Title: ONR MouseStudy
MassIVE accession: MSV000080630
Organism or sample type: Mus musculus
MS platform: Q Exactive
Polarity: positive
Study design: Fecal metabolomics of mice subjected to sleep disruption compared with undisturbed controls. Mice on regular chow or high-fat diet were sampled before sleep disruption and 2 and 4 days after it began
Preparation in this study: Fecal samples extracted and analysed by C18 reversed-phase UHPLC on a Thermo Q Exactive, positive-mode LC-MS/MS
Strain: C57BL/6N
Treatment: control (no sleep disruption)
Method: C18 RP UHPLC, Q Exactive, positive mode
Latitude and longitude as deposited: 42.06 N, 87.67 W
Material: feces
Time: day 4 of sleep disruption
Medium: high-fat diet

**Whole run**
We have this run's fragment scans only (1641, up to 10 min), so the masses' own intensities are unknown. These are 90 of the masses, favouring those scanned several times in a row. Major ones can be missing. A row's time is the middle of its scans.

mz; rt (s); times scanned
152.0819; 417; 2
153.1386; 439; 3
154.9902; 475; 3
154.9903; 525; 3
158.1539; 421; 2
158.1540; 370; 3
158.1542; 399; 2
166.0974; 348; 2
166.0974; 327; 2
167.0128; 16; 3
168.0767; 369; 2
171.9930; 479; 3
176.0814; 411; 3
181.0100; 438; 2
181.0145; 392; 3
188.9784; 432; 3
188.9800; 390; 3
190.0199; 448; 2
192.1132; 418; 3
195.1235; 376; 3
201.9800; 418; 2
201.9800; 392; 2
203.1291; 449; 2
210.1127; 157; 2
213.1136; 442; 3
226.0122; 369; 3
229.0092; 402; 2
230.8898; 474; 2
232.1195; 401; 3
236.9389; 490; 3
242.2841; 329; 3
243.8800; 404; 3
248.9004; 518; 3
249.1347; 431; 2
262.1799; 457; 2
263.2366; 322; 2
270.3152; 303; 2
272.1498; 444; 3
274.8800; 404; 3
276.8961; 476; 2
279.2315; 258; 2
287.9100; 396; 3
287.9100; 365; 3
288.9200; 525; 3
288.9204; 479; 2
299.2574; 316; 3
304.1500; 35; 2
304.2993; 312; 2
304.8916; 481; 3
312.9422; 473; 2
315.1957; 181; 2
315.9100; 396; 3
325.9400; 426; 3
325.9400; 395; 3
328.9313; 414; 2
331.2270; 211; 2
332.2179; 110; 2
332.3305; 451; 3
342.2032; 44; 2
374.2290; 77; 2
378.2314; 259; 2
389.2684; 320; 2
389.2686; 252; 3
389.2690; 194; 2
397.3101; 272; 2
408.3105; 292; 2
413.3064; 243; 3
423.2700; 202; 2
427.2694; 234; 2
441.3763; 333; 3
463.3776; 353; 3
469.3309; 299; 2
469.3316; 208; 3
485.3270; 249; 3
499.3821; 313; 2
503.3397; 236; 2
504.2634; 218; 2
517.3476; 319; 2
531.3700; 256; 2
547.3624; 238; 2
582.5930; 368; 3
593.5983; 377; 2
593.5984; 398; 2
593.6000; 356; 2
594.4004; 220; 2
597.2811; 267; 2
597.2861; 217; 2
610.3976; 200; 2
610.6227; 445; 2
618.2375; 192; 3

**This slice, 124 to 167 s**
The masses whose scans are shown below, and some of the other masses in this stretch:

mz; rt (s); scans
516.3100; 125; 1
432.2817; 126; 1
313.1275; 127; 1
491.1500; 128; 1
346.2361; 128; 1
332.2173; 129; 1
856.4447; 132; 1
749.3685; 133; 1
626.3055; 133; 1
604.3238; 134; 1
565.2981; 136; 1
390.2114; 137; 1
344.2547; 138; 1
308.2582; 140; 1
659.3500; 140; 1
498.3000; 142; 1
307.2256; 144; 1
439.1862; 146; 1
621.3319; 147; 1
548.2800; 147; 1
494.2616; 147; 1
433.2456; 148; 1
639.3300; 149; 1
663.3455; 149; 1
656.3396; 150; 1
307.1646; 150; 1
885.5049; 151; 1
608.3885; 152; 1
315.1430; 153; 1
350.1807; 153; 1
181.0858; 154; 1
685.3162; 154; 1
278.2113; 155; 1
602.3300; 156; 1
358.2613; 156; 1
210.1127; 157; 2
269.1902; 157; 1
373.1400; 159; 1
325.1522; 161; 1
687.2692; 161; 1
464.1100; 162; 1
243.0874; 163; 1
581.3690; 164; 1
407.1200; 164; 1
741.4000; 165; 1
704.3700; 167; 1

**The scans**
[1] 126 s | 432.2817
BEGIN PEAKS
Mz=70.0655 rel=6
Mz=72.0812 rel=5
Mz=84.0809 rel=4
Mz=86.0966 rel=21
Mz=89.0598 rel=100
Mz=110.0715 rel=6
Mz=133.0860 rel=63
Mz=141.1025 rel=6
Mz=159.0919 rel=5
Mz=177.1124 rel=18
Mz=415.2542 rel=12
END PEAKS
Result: Assigned ions: 133.0860 C6H13O3+, 89.0598 C4H9O2+. Ion formula C18H42NO10+; adduct and structure open. Class: Organooxygen compounds.

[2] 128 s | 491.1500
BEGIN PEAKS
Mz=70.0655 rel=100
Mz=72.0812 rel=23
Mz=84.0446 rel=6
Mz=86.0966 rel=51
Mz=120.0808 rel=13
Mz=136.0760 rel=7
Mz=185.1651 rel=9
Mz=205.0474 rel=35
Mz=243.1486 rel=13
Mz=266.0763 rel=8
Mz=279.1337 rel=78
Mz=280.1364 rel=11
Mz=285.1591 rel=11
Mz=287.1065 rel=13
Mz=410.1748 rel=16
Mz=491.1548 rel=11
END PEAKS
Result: By mass alone: 120.0808 C8H10N+, 86.0966 C5H12N+, 84.0446 C4H6NO+, 72.0812 C4H10N+, 70.0655 C4H8N+.

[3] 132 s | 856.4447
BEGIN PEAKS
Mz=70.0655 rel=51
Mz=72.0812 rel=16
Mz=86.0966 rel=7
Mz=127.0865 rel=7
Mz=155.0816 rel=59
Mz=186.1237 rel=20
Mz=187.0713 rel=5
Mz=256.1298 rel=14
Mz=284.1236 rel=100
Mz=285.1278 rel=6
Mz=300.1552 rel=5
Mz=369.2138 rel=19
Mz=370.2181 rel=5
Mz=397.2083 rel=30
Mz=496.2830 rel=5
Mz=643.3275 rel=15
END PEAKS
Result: Ion C37H62N9O14+, likely [M+H]+ of C37H61N9O14; structure open.

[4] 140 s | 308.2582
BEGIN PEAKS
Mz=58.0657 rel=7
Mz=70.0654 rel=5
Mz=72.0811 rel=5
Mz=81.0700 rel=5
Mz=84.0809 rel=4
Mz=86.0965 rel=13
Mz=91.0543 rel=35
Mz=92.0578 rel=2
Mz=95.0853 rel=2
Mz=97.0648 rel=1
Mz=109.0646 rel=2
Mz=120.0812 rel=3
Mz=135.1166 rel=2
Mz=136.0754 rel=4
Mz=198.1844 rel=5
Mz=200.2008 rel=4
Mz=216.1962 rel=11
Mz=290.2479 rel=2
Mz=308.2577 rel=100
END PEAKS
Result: Fragments: 216.1962 C12H26NO2+, 91.0543 C7H7+, 86.0965 C5H12N+. Ion formula C19H34NO2+; adduct and structure open.

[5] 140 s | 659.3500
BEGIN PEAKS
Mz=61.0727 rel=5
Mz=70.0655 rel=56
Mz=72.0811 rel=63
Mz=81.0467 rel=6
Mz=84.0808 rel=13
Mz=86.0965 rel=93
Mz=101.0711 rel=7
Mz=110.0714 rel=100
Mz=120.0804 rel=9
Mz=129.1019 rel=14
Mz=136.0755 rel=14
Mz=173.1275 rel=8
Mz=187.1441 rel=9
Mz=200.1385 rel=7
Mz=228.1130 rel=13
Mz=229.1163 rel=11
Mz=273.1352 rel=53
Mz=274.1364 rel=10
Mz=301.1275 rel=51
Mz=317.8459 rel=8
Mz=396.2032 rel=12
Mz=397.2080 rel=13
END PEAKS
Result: By mass alone: 120.0804 C8H10N+, 86.0965 C5H12N+, 84.0808 C5H10N+, 72.0811 C4H10N+, 70.0655 C4H8N+.

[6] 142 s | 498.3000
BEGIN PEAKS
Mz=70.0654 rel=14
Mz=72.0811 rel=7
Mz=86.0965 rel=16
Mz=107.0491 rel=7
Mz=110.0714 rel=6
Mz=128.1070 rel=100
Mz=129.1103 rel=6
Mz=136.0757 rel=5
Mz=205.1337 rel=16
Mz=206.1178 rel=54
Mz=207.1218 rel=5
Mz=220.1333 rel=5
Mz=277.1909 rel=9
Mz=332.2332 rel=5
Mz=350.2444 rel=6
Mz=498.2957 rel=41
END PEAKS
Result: Tentative formulas, best first: C25H44N3O5S+, score 0.12. By mass alone: 86.0965 C5H12N+, 72.0811 C4H10N+, 70.0654 C4H8N+.

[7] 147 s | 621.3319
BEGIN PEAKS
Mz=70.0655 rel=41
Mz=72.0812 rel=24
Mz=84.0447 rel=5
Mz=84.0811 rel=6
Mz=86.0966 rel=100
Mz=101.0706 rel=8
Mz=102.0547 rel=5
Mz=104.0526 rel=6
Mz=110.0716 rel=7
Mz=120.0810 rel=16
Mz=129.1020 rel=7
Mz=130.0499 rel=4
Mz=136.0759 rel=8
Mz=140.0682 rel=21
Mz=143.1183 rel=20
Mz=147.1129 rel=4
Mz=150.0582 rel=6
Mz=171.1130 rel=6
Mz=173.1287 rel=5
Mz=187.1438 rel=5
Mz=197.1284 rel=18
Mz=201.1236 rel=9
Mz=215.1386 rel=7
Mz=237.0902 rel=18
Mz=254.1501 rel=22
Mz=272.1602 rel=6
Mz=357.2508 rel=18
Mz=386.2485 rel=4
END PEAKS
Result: By mass alone: 143.1183 C7H15N2O+, 120.0810 C8H10N+, 86.0966 C5H12N+, 72.0812 C4H10N+, 70.0655 C4H8N+.

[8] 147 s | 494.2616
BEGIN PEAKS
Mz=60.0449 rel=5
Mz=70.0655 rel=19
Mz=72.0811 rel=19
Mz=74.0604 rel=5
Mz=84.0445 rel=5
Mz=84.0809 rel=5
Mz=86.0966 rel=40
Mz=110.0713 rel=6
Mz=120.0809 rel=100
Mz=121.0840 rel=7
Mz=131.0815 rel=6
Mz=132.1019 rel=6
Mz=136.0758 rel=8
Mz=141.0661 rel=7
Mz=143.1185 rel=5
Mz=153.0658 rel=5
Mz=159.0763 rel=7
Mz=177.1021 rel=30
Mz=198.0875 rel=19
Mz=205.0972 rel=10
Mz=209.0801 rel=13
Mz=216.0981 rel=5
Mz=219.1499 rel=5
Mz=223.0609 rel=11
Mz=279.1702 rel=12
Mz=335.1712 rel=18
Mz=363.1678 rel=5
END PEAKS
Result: Peaks explained: 198.0875 C8H12N3O3+, 177.1021 C10H13N2O+, 120.0809 C8H10N+, 86.0966 C5H12N+. Ion C23H36N5O7+, likely [M+H]+ of C23H35N5O7; structure open. Class: Polypeptides.

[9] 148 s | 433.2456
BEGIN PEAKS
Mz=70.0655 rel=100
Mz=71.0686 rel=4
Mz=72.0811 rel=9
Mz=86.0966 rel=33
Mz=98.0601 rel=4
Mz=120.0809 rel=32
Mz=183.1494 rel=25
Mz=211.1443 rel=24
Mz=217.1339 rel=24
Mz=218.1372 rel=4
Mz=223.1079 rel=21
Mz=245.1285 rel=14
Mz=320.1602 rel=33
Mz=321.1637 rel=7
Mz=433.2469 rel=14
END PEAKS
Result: Assigned product ions: 320.1602 C16H22N3O4+, 217.1339 C13H17N2O+, 183.1494 C10H19N2O+, 120.0809 C8H10N+, 86.0966 C5H12N+, 70.0655 C4H8N+. Ion C22H33N4O5+, likely [M+H]+ of C22H32N4O5; structure open. Class: Polypeptides.
Ranked candidates for C22H32N4O5 [M+H]+:
- 13% CCC(C)C(N)C(=O)N1CCCC1C(=O)NC(Cc1ccccc1)C(=O)NCC(=O)O (in silico)
- 7% CC(C)CC(N)C(=O)N1CCCC1C(=O)NC(Cc1ccccc1)C(=O)NCC(=O)O (in silico)
- 80% not listed

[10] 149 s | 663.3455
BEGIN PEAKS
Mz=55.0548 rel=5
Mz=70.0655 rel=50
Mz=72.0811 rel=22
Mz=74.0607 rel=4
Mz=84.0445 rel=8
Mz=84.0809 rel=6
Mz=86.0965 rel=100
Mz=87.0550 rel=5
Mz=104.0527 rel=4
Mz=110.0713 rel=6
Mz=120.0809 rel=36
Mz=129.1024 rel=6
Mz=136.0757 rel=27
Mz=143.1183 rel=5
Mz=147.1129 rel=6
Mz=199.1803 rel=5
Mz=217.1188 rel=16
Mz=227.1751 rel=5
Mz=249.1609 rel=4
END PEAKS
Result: By mass alone: 120.0809 C8H10N+, 86.0965 C5H12N+, 84.0445 C4H6NO+, 72.0811 C4H10N+, 70.0655 C4H8N+.

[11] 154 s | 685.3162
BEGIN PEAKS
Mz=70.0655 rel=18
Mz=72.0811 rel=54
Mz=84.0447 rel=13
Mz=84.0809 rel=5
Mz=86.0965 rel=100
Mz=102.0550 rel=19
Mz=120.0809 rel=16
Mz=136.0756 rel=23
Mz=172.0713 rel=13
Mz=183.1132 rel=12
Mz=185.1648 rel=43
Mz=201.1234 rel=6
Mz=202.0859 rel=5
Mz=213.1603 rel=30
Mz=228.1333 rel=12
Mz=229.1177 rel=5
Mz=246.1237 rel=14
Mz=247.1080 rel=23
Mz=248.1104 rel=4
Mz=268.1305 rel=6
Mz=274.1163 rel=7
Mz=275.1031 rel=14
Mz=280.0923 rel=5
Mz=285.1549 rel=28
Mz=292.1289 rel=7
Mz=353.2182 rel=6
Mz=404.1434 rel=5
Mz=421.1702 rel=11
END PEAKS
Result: Ion C33H45N6O10+, likely [M+H]+ of C33H44N6O10; structure open. Class: Carboxylic acids and derivatives. This scan alone may not settle the call.
Ranked candidates for C33H44N6O10 [M+H]+:
- 18% CC(C)C(NC(=O)C(CCC(=O)O)NC(=O)C(Cc1ccc(O)cc1)NC(=O)C(N)CCC(N)=O)C(=O)NC(Cc1ccccc1)C(=O)O (in silico)
- 82% not listed

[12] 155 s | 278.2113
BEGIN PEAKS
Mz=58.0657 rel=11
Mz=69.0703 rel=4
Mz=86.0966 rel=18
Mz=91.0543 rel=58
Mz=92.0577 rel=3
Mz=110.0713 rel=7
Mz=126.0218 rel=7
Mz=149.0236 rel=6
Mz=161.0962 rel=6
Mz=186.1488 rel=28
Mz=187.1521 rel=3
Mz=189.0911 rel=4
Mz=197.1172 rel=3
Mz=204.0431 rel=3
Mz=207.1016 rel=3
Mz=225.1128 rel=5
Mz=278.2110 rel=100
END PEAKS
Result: Fragments: 186.1488 C10H20NO2+, 161.0962 C11H13O+, 91.0543 C7H7+, 86.0966 C5H12N+, 69.0703 C5H9+, 58.0657 C3H8N+. Ion C17H28NO2+, likely [M]+ of C17H28NO2; structure open.
Ranked candidates for C17H28NO2 [M]+:
- 24% C[N+](C)(CCCCCCCC(=O)O)Cc1ccccc1 (in silico)
- 76% not listed

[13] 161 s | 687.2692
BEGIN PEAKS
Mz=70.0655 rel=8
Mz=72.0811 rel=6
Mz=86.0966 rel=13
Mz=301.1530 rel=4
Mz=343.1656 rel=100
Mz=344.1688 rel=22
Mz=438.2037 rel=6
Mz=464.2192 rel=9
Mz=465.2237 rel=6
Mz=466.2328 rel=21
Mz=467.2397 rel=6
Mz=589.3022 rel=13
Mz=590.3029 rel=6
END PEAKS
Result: By mass alone: 86.0966 C5H12N+, 72.0811 C4H10N+, 70.0655 C4H8N+.

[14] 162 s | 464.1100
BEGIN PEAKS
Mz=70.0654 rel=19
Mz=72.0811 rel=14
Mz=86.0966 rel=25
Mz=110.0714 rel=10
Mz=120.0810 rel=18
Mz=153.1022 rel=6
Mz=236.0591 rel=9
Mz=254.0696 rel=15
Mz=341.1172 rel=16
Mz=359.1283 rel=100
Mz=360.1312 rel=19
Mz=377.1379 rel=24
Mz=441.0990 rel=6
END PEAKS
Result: By mass alone: 120.0810 C8H10N+, 86.0966 C5H12N+, 72.0811 C4H10N+, 70.0654 C4H8N+.

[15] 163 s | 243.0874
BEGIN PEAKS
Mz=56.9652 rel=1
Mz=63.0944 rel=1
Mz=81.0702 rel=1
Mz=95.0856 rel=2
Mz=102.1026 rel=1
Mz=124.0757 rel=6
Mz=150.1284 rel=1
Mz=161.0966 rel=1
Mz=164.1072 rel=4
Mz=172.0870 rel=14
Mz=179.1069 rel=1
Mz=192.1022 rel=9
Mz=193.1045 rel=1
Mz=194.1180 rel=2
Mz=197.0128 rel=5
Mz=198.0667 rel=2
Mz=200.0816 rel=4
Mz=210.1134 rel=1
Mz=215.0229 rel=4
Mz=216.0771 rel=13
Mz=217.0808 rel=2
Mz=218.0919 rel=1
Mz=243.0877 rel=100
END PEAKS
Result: Likely lumichrome, Cc1cc2nc3[nH]c(=O)[nH]c(=O)c3nc2cc1C (C12H10N4O2, [M+H]+).

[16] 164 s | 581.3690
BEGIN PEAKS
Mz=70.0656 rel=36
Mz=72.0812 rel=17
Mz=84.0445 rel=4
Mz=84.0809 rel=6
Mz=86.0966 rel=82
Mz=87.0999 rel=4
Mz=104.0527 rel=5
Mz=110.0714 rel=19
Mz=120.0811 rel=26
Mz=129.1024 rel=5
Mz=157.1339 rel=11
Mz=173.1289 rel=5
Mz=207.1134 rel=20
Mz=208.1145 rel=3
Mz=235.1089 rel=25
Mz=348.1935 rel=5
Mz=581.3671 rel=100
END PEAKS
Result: By mass alone: 157.1339 C8H17N2O+, 120.0811 C8H10N+, 86.0966 C5H12N+, 72.0812 C4H10N+, 70.0656 C4H8N+.

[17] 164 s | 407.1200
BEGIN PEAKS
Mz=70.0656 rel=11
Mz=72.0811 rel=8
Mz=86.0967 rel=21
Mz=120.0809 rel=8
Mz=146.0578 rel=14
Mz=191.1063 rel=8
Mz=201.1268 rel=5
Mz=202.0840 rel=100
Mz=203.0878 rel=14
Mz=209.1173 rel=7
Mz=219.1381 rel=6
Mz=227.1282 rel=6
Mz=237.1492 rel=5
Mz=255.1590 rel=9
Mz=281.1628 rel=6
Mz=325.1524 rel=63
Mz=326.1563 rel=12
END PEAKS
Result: By mass alone: 120.0809 C8H10N+, 86.0967 C5H12N+, 72.0811 C4H10N+, 70.0656 C4H8N+.

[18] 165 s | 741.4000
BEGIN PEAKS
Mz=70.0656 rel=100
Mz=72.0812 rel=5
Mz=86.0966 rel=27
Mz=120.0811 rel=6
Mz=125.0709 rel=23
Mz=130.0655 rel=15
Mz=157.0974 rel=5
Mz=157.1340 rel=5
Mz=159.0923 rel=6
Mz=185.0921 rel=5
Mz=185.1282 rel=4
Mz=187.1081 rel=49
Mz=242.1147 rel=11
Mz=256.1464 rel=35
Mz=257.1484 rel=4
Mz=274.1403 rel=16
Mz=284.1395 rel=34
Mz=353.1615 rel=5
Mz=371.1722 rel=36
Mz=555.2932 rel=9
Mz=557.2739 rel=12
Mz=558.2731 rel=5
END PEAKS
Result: By mass alone: 130.0655 C9H8N+, 120.0811 C8H10N+, 86.0966 C5H12N+, 72.0812 C4H10N+, 70.0656 C4H8N+.

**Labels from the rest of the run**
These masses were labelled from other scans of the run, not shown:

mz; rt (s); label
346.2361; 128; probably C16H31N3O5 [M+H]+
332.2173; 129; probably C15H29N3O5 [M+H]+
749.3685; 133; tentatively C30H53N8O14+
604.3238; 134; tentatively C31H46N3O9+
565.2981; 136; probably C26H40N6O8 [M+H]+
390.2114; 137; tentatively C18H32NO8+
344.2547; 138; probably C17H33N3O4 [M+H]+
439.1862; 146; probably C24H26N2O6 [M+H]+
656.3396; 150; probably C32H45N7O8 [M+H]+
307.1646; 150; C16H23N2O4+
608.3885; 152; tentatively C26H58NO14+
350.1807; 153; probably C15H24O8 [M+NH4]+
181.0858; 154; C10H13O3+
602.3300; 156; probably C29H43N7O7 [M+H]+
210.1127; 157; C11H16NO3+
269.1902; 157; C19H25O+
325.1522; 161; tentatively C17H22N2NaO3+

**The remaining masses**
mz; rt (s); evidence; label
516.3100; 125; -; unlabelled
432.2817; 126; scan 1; C18H42NO10+
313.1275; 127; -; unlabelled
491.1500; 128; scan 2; unlabelled
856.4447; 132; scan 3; probably C37H61N9O14 [M+H]+
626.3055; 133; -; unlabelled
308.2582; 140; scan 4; C19H34NO2+
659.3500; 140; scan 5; unlabelled
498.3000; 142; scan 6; unlabelled
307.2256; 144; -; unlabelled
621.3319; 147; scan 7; unlabelled
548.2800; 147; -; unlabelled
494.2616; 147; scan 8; probably C23H35N5O7 [M+H]+
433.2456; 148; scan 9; probably C22H32N4O5 [M+H]+
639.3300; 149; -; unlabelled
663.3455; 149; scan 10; unlabelled
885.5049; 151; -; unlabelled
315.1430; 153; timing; probably [M+H-H2O]+ of the molecule that gives 350.1807 (C15H24O8)
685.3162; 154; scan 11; probably C33H44N6O10 [M+H]+
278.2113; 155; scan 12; probably C17H28NO2 [M]+
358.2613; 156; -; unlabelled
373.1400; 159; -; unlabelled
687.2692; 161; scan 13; unlabelled
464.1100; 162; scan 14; unlabelled
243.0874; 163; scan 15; likely lumichrome, C12H10N4O2 [M+H]+
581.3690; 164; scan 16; unlabelled
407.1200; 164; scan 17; unlabelled
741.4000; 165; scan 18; unlabelled
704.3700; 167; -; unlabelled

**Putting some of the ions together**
- At 153 s, 2 masses probably come from one molecule, C15H24O8: 350.1807 [M+NH4]+ and 315.1430 [M+H-H2O]+.